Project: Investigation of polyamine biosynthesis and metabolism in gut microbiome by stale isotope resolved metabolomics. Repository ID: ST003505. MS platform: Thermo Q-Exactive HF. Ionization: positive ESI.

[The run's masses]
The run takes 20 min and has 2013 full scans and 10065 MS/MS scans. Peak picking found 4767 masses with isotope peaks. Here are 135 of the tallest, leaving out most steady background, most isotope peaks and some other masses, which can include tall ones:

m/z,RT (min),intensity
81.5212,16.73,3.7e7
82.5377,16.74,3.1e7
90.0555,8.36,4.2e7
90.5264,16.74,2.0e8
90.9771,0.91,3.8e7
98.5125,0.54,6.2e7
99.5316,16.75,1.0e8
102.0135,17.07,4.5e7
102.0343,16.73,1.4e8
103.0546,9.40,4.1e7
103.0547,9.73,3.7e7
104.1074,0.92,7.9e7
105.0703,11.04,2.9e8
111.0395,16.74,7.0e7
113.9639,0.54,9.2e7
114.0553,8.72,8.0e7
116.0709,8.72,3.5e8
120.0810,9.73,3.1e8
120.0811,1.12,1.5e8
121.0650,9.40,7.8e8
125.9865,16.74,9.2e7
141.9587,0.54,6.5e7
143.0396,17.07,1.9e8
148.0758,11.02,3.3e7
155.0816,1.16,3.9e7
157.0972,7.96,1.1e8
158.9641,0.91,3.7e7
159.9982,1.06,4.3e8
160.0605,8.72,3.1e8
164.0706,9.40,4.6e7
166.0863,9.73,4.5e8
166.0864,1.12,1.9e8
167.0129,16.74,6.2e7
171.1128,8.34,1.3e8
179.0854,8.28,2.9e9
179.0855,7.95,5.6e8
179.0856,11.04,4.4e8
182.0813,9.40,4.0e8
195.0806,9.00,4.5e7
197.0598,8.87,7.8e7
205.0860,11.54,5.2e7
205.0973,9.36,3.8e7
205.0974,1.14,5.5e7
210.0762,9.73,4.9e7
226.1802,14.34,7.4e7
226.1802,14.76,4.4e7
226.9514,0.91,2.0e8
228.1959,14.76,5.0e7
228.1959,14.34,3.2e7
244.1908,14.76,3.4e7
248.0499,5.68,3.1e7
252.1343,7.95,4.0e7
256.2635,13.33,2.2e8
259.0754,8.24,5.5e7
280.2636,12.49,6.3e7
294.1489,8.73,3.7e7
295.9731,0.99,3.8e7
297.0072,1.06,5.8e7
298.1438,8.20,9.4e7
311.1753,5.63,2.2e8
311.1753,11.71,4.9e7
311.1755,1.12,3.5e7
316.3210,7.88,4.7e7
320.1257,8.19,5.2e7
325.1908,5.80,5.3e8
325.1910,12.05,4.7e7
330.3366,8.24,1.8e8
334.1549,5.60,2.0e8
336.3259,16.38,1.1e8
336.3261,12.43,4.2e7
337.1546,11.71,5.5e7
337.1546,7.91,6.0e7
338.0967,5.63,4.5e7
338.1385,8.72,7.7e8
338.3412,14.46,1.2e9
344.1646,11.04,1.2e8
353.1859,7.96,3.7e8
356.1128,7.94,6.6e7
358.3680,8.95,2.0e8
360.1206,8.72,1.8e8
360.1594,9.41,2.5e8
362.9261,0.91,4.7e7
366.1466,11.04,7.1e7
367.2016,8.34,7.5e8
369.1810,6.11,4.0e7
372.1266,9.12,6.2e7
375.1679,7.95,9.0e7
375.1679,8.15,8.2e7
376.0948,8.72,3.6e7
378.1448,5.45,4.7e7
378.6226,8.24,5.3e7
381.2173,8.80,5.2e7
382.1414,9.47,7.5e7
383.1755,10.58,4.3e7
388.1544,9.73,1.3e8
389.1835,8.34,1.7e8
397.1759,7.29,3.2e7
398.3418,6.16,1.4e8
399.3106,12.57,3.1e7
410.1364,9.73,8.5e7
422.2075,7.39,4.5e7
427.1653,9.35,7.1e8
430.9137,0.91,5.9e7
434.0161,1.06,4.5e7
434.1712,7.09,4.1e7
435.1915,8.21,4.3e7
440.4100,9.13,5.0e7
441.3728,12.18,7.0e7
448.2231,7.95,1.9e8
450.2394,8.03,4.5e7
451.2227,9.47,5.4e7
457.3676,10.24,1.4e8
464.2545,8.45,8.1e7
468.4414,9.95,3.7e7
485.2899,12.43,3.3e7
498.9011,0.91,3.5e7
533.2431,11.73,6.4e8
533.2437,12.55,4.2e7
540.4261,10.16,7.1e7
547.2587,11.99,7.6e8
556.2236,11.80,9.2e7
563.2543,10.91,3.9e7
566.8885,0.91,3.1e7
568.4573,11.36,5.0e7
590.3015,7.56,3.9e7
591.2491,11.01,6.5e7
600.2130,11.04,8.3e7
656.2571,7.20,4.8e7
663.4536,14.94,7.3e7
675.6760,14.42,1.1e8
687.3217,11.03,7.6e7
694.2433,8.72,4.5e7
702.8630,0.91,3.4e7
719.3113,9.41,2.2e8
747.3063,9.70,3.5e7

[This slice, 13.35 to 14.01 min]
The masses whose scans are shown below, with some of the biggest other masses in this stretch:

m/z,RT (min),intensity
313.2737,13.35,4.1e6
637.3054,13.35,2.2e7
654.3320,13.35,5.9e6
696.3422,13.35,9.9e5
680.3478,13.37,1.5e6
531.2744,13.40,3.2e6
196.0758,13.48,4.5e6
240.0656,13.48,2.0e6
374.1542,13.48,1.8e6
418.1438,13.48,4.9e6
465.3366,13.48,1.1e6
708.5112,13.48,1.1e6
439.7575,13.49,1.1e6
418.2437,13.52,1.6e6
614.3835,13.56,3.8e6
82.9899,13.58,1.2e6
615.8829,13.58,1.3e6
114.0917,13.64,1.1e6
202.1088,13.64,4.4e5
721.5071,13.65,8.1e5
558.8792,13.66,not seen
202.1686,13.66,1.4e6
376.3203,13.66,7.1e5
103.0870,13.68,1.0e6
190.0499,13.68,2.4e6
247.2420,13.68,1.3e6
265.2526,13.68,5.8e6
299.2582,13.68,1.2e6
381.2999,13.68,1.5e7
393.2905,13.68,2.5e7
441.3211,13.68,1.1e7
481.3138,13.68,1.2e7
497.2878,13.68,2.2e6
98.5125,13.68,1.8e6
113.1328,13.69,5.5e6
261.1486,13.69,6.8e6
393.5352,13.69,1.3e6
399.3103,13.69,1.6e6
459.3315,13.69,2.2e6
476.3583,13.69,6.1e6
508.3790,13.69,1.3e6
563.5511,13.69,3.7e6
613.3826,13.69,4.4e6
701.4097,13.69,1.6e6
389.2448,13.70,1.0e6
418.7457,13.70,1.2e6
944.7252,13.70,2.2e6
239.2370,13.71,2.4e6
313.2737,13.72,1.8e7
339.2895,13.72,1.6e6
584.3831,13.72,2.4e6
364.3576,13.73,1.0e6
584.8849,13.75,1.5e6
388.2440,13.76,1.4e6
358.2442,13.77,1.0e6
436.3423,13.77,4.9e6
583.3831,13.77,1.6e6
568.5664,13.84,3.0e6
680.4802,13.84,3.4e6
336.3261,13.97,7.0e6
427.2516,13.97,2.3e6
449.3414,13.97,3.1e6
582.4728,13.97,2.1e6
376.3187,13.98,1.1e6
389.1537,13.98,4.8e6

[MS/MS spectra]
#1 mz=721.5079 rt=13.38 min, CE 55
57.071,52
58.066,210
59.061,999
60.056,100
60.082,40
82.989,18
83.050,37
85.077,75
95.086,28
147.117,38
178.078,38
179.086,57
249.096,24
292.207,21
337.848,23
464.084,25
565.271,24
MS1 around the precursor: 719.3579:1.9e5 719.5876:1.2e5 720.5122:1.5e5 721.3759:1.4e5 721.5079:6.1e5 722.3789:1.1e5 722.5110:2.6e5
Ion formula probably C44H70N2O4P+. This ion alone may not settle the call. Estimated probability 0.63.
Peaks: 57.071 = C4H9+; 58.066 = C3H8N+; 59.061 = C2H7N2+; 85.077 = C4H9N2+; 179.086 = C14H11+

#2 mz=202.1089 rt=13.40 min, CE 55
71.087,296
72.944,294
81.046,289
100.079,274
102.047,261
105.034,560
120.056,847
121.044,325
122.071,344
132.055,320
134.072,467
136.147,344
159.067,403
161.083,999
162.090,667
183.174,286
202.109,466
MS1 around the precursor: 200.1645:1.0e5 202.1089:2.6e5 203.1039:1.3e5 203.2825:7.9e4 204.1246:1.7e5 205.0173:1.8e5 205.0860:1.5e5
The ion is C10H12N5+. Estimated probability 0.94.
Peaks: 81.046 = C4H5N2+; 120.056 = C6H6N3+ loss of C4H6N2; 122.071 = C6H8N3+ loss of C4H4N2; 132.055 = C7H6N3+ loss of C3H6N2; 134.072 = C7H8N3+ loss of C3H4N2; 159.067 = C8H7N4+ loss of C2H5N; 161.083 = C8H9N4+ loss of C2H3N; 162.090 = C8H10N4+•; 202.109 = C10H12N5+ (precursor)

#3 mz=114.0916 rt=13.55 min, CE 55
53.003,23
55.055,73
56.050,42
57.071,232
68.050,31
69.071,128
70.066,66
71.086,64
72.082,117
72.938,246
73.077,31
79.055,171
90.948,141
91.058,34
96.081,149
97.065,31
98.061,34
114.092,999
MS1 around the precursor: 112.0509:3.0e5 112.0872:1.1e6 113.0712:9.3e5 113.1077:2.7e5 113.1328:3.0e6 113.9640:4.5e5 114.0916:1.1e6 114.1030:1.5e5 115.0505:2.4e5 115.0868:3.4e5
C6H12NO+; most likely C6H11NO as [M+H]+. No structure assigned. Estimated probability 0.76.
Possible structures (probability): Caprolactam, OC1=NCCCCC1 as [M+H]+, p=0.25; Aminocaproic acid, NCCCCCC(=O)O as [M+H-H2O]+, p=0.06; something else, p=0.69
Peaks: 53.003 = C3HO+; 55.055 = C4H7+ loss of C2H5NO; 56.050 = C3H6N+ loss of C3H6O; 57.071 = C4H9+ loss of C2H3NO; 68.050 = C4H6N+ loss of C2H6O; 69.071 = C5H9+ loss of CH3NO; 70.066 = C4H8N+ loss of C2H4O; 71.086 = C5H11+ loss of HNCO; 72.082 = C4H10N+ loss of C2H2O; 79.055 = C6H7+ loss of H2O + NH3; 96.081 = C6H10N+ loss of H2O; 97.065 = C6H9O+ loss of NH3; 98.061 = C5H8NO+ loss of CH4; 114.092 = C6H12NO+ (precursor)

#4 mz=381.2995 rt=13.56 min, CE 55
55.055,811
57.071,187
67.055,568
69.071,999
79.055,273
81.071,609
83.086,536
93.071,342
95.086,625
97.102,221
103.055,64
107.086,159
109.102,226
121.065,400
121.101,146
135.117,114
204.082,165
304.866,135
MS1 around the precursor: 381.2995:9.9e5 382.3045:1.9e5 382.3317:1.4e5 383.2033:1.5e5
Ion formula probably C23H41O4+.
Peaks: 55.055 = C4H7+; 57.071 = C4H9+; 67.055 = C5H7+; 69.071 = C5H9+; 79.055 = C6H7+; 81.071 = C6H9+; 83.086 = C6H11+; 93.071 = C7H9+; 95.086 = C7H11+; 97.102 = C7H13+; 103.055 = C8H7+; 107.086 = C8H11+; 109.102 = C8H13+; 121.065 = C8H9O+; 121.101 = C9H13+; 135.117 = C10H15+

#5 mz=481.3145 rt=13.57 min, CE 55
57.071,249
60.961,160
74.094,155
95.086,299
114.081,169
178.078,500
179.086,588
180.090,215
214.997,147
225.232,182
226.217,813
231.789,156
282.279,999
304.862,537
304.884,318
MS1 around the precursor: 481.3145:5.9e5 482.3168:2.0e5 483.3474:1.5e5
The ion is C25H46NaO7+. This ion alone may not settle the call.

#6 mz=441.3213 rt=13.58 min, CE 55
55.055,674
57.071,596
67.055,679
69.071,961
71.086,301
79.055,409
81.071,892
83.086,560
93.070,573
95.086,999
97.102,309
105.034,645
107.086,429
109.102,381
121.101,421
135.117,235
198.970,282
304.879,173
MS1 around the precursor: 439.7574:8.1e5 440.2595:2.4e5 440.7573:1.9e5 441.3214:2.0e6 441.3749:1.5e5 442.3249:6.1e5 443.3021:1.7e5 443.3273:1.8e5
C25H45O6+; most likely C25H44O6 as [M+H]+. No structure assigned. Estimated probability 0.82.
Peaks: 55.055 = C4H7+; 57.071 = C4H9+; 67.055 = C5H7+; 69.071 = C5H9+; 71.086 = C5H11+; 79.055 = C6H7+; 81.071 = C6H9+; 83.086 = C6H11+; 93.070 = C7H9+; 95.086 = C7H11+; 97.102 = C7H13+; 105.034 = C7H5O+; 107.086 = C8H11+; 109.102 = C8H13+; 121.101 = C9H13+; 135.117 = C10H15+

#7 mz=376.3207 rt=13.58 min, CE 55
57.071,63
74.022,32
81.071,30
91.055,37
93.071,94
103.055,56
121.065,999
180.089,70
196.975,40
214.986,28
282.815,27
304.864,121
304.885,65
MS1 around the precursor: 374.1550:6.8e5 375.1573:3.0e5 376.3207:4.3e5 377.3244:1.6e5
The ion is C24H42NO2+. Estimated probability 0.97. Class: Phenols.
Peaks: 57.071 = C4H9+; 93.071 = C7H9+; 103.055 = C8H7+; 121.065 = C8H9O+

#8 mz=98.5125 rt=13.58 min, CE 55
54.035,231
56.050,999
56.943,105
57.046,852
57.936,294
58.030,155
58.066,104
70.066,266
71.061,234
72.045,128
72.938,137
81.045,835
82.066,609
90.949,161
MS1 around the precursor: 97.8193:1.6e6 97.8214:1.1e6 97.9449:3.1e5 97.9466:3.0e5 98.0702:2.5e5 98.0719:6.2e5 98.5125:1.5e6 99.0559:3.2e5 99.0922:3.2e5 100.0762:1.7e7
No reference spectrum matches. No formula scored well. The spectrum may be mixed.

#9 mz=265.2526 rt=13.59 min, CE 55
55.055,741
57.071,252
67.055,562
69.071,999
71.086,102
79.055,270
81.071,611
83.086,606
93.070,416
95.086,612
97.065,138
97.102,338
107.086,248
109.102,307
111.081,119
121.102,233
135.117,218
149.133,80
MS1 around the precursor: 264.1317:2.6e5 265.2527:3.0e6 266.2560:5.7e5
The ion is C18H33O+. Estimated probability 1.00. Class: Fatty Acyls.
Peaks: 55.055 = C4H7+; 57.071 = C4H9+; 67.055 = C5H7+; 69.071 = C5H9+; 71.086 = C5H11+; 79.055 = C6H7+; 81.071 = C6H9+; 83.086 = C6H11+; 93.070 = C7H9+; 95.086 = C7H11+; 97.065 = C6H9O+; 97.102 = C7H13+; 107.086 = C8H11+; 109.102 = C8H13+; 111.081 = C7H11O+; 121.102 = C9H13+; 135.117 = C10H15+; 149.133 = C11H17+

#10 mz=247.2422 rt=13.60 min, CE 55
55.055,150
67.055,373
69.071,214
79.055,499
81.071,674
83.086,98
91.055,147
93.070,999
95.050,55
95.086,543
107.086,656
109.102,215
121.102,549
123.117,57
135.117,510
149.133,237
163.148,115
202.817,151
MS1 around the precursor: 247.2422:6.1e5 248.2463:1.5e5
The ion is C18H31+. Estimated probability 1.00.
Peaks: 55.055 = C4H7+; 67.055 = C5H7+; 69.071 = C5H9+; 79.055 = C6H7+; 81.071 = C6H9+; 83.086 = C6H11+; 91.055 = C7H7+; 93.070 = C7H9+; 95.086 = C7H11+; 107.086 = C8H11+; 109.102 = C8H13+; 121.102 = C9H13+; 123.117 = C9H15+; 135.117 = C10H15+; 149.133 = C11H17+ loss of C7H14; 163.148 = C12H19+ loss of C6H12

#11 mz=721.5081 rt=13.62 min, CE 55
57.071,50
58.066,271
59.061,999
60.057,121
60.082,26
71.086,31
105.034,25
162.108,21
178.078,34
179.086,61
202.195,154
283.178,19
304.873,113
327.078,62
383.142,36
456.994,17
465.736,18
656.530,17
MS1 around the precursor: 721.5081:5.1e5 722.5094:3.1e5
Ion formula probably C44H70N2O4P+. This ion alone may not settle the call. Estimated probability 0.60.
Peaks: 57.071 = C4H9+; 58.066 = C3H8N+; 59.061 = C2H7N2+; 179.086 = C14H11+

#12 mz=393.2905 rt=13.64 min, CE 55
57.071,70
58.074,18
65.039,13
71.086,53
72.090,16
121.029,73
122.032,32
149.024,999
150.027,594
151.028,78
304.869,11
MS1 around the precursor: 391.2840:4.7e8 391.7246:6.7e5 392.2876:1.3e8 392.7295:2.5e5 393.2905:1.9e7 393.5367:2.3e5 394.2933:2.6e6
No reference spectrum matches. No formula scored well. Small ions: 149.024 C8H5O3+, 71.086 C5H11+. Often a marker: 149.024 (phthalate); isomers are possible.

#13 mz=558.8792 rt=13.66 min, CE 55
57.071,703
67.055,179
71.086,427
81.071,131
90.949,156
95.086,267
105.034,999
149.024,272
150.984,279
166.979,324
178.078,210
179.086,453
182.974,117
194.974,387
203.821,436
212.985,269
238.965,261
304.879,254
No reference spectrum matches. No formula scored well. Small ions: 149.024 C8H5O3+, 95.086 C7H11+, 81.071 C6H9+, 71.086 C5H11+. Often a marker: 149.024 (phthalate); isomers are possible.

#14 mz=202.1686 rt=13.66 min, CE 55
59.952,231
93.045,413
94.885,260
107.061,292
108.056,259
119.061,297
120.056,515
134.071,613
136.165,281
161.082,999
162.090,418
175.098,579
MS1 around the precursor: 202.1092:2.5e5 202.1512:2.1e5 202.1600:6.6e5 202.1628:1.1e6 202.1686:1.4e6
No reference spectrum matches. No formula scored well. The spectrum may be mixed.

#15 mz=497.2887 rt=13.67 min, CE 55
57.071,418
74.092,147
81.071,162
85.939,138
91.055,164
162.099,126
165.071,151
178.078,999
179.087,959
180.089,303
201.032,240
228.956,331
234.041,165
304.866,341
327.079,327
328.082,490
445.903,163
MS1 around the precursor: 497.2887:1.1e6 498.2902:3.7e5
Elutes with scan 5, and together they fit one molecule, C25H46O7, as [M+Na]+ there and [M+K]+ here. That would make the ion C25H46KO7+.
Peaks: 57.071 = C4H9+; 81.071 = C6H9+; 91.055 = C7H7+; 165.071 = C13H9+; 178.078 = C14H10+•; 179.087 = C14H11+; 201.032 = C10H10KO2+

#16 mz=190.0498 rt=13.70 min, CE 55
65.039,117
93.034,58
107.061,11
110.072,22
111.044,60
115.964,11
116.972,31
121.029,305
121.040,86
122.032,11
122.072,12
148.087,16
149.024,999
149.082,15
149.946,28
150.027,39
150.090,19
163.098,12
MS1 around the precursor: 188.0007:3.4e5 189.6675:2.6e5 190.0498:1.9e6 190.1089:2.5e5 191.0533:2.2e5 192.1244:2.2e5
The ion is C10H8NO3+. Estimated probability 0.99.
Peaks: 65.039 = C5H5+; 93.034 = C6H5O+ loss of C4H3NO2; 121.029 = C7H5O2+ loss of C3H3NO; 149.024 = C8H5O3+ loss of C2H3N

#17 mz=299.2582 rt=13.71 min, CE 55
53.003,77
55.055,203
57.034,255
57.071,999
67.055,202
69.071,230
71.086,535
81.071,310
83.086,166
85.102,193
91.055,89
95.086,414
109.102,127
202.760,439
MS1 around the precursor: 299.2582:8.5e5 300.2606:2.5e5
A weak lead: MG 15:0, C18H36O4, [M+H-H2O]+. Estimated probability 0.51.
Peaks: 53.003 = C3HO+; 55.055 = C4H7+; 57.034 = C3H5O+; 57.071 = C4H9+; 67.055 = C5H7+; 69.071 = C5H9+; 71.086 = C5H11+; 81.071 = C6H9+; 83.086 = C6H11+; 85.102 = C6H13+; 91.055 = C7H7+; 95.086 = C7H11+; 109.102 = C8H13+

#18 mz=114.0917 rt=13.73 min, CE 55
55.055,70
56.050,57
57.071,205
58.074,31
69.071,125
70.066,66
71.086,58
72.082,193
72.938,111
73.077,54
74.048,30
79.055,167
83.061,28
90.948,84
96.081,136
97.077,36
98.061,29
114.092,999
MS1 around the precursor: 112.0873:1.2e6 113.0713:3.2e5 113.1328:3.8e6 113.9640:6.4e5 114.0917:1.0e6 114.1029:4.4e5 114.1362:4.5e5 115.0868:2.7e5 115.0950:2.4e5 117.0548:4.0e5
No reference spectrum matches. No formula scored well. Mass differences fit H2O to 96.081, H2O + NH3 to 79.055, C2H2O to 72.082, CH3NO to 69.071. Small ions: 98.061 C5H8NO+, 96.081 C6H10N+, 83.061 C4H7N2+, 73.077 C3H9N2+, 72.082 C4H10N+, 71.086 C5H11+, 70.066 C4H8N+, 69.071 C5H9+. Often a marker: 70.066 (proline immonium); isomers are possible. The spectrum may be mixed.

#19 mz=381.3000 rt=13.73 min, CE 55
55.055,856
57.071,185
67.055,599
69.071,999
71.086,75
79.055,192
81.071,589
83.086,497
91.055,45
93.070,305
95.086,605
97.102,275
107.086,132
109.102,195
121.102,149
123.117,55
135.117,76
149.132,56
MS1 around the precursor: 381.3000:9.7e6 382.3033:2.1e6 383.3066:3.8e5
Ion formula probably C23H41O4+.
Peaks: 55.055 = C4H7+; 57.071 = C4H9+; 67.055 = C5H7+; 69.071 = C5H9+; 71.086 = C5H11+; 79.055 = C6H7+; 81.071 = C6H9+; 83.086 = C6H11+; 91.055 = C7H7+; 93.070 = C7H9+; 95.086 = C7H11+; 97.102 = C7H13+; 107.086 = C8H11+; 109.102 = C8H13+; 121.102 = C9H13+; 123.117 = C9H15+; 135.117 = C10H15+; 149.132 = C11H17+

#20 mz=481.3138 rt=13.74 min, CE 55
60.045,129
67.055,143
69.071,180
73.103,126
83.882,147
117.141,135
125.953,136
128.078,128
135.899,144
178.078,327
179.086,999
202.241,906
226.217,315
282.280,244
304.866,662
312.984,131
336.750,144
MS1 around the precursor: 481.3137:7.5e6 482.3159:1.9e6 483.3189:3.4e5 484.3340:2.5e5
Comes out with scan 15, and the two masses fit one molecule, C25H46O7, as [M+K]+ there and [M+Na]+ here. So this ion is probably C25H46NaO7+.

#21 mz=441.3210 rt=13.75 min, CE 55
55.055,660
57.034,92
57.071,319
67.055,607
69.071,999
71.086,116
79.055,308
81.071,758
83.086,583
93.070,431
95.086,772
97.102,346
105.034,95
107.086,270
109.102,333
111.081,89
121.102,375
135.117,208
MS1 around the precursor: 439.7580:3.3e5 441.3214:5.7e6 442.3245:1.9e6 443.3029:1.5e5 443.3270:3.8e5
C25H45O6+; most likely C25H44O6 as [M+H]+. No structure assigned. Estimated probability 0.83.
Peaks: 55.055 = C4H7+; 57.034 = C3H5O+; 57.071 = C4H9+; 67.055 = C5H7+; 69.071 = C5H9+; 71.086 = C5H11+; 79.055 = C6H7+; 81.071 = C6H9+; 83.086 = C6H11+; 93.070 = C7H9+; 95.086 = C7H11+; 97.102 = C7H13+; 105.034 = C7H5O+; 107.086 = C8H11+; 109.102 = C8H13+; 111.081 = C7H11O+; 121.102 = C9H13+; 135.117 = C10H15+

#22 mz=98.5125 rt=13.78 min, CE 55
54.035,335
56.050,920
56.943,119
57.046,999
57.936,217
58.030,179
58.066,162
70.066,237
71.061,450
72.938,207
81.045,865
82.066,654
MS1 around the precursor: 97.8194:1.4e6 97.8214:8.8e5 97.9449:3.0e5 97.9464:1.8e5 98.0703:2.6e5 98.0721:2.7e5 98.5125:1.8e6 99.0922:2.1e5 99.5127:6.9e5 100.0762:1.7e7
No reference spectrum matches. No formula scored well. The spectrum may be mixed.

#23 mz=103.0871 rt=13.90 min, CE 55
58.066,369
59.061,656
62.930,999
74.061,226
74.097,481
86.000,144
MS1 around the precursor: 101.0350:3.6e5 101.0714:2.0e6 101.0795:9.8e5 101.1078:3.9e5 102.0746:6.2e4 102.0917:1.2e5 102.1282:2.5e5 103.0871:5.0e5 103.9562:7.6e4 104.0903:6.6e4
Ion formula probably C4H11N2O+.

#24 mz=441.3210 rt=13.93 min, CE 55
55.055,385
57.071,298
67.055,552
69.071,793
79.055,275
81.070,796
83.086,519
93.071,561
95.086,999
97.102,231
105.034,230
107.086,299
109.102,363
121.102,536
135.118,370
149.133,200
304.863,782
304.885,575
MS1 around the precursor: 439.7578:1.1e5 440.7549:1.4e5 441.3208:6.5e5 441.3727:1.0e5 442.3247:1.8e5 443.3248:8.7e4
C25H45O6+; most likely C25H44O6 as [M+H]+. No structure assigned. Estimated probability 0.80.
Peaks: 55.055 = C4H7+; 57.071 = C4H9+; 67.055 = C5H7+; 69.071 = C5H9+; 79.055 = C6H7+; 81.070 = C6H9+; 83.086 = C6H11+; 93.071 = C7H9+; 95.086 = C7H11+; 97.102 = C7H13+; 105.034 = C7H5O+; 107.086 = C8H11+; 109.102 = C8H13+; 121.102 = C9H13+; 135.118 = C10H15+; 149.133 = C11H17+

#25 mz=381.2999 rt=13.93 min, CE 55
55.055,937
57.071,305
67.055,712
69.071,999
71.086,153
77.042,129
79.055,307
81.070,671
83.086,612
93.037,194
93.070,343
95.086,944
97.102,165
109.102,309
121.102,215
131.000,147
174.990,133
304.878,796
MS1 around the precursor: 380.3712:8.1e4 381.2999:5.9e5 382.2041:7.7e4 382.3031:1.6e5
Ion formula probably C23H41O4+.
Peaks: 55.055 = C4H7+; 57.071 = C4H9+; 67.055 = C5H7+; 69.071 = C5H9+; 71.086 = C5H11+; 79.055 = C6H7+; 81.070 = C6H9+; 83.086 = C6H11+; 93.070 = C7H9+; 95.086 = C7H11+; 97.102 = C7H13+; 109.102 = C8H13+; 121.102 = C9H13+

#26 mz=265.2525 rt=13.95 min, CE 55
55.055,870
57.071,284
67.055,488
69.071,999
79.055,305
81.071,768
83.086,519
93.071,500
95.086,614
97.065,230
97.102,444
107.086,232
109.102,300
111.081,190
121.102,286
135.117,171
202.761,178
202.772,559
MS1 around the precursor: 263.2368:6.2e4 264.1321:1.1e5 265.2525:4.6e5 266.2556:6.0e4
C18H33O+; most likely C18H34O2 as [M+H-H2O]+. No structure assigned. Estimated probability 0.90. Class: Fatty Acyls.
Peaks: 55.055 = C4H7+; 57.071 = C4H9+; 67.055 = C5H7+; 69.071 = C5H9+; 79.055 = C6H7+; 81.071 = C6H9+; 83.086 = C6H11+; 93.071 = C7H9+; 95.086 = C7H11+; 97.065 = C6H9O+; 97.102 = C7H13+; 107.086 = C8H11+; 109.102 = C8H13+; 111.081 = C7H11O+; 121.102 = C9H13+; 135.117 = C10H15+

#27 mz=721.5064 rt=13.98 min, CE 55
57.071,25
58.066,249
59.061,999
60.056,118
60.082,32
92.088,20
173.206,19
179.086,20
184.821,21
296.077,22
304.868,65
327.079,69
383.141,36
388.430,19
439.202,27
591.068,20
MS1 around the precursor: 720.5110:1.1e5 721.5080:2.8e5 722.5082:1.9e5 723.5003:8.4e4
Ion formula probably C44H70N2O4P+. This ion alone may not settle the call. Estimated probability 0.59.
Peaks: 58.066 = C3H8N+; 59.061 = C2H7N2+

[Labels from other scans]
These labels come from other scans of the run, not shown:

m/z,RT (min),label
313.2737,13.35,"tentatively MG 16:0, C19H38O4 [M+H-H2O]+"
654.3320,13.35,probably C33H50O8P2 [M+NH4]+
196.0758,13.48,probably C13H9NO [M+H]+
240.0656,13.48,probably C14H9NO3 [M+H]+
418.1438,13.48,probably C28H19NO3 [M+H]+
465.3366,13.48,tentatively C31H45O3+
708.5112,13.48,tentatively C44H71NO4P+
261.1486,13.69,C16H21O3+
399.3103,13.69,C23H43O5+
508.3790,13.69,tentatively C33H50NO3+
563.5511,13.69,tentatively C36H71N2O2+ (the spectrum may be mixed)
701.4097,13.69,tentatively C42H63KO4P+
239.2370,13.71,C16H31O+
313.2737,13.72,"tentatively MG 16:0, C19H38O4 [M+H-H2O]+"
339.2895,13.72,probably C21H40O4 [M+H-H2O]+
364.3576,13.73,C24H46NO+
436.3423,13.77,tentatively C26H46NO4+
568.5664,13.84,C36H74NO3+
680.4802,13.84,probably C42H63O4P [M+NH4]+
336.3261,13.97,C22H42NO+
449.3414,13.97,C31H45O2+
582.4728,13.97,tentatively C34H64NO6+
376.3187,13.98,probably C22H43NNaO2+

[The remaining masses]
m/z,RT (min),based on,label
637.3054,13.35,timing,probably [M+H]+ of the molecule that gives 654.3320 (C33H50O8P2)
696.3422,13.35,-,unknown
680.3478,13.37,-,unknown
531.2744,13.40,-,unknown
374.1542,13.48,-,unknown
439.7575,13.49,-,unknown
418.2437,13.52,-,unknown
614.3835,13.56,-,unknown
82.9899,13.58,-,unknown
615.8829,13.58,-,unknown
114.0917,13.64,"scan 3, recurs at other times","probably C6H11NO [M+H]+ (perhaps background, or a peak's tail)"
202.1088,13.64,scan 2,C10H12N5+
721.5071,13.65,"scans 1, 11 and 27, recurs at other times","tentatively C44H70N2O4P+ (perhaps background, or a peak's tail)"
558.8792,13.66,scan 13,unknown
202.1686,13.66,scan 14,unknown
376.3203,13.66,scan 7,C24H42NO2+
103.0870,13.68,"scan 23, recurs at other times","tentatively C4H11N2O+ (perhaps background, or a peak's tail)"
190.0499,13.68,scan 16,C10H8NO3+
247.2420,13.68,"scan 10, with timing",probably [M+H-2H2O]+ of the molecule that gives 265.2526 (C18H34O2)
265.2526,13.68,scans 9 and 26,probably C18H34O2 [M+H-H2O]+
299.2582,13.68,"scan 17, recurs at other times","tentatively MG 15:0, C18H36O4 [M+H-H2O]+ (perhaps background, or a peak's tail)"
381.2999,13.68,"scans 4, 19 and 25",tentatively C23H41O4+
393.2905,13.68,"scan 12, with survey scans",probably an isotope peak of 391.2840
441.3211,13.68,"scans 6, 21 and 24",probably C25H44O6 [M+H]+
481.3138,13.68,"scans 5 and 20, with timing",probably [M+Na]+ of the molecule that gives 497.2878 (C25H46O7)
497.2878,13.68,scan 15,probably C25H46O7 [M+K]+
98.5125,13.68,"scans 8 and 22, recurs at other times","unknown (perhaps background, or a peak's tail)"
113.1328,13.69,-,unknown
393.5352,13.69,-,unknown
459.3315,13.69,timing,probably [M+H]+ of the molecule that gives 497.2878 (C25H46O7)
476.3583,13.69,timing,probably [M+NH4]+ of the molecule that gives 497.2878 (C25H46O7)
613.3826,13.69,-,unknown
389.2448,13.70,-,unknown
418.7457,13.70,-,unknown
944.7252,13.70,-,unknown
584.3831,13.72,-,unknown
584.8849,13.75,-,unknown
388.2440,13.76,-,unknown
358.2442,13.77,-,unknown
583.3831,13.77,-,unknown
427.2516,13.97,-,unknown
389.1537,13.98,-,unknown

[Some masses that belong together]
- At 13.35 min, 2 masses probably come from one molecule, C33H50O8P2: 654.3320 [M+NH4]+ and 637.3054 [M+H]+.
- At 13.68 min, 4 masses probably come from one molecule, C25H46O7: 497.2878 [M+K]+, 459.3315 [M+H]+, 481.3138 [M+Na]+ and 476.3583 [M+NH4]+.
- At 13.68 min, 2 masses probably come from one molecule, C18H34O2: 265.2526 [M+H-H2O]+ and 247.2420 [M+H-2H2O]+.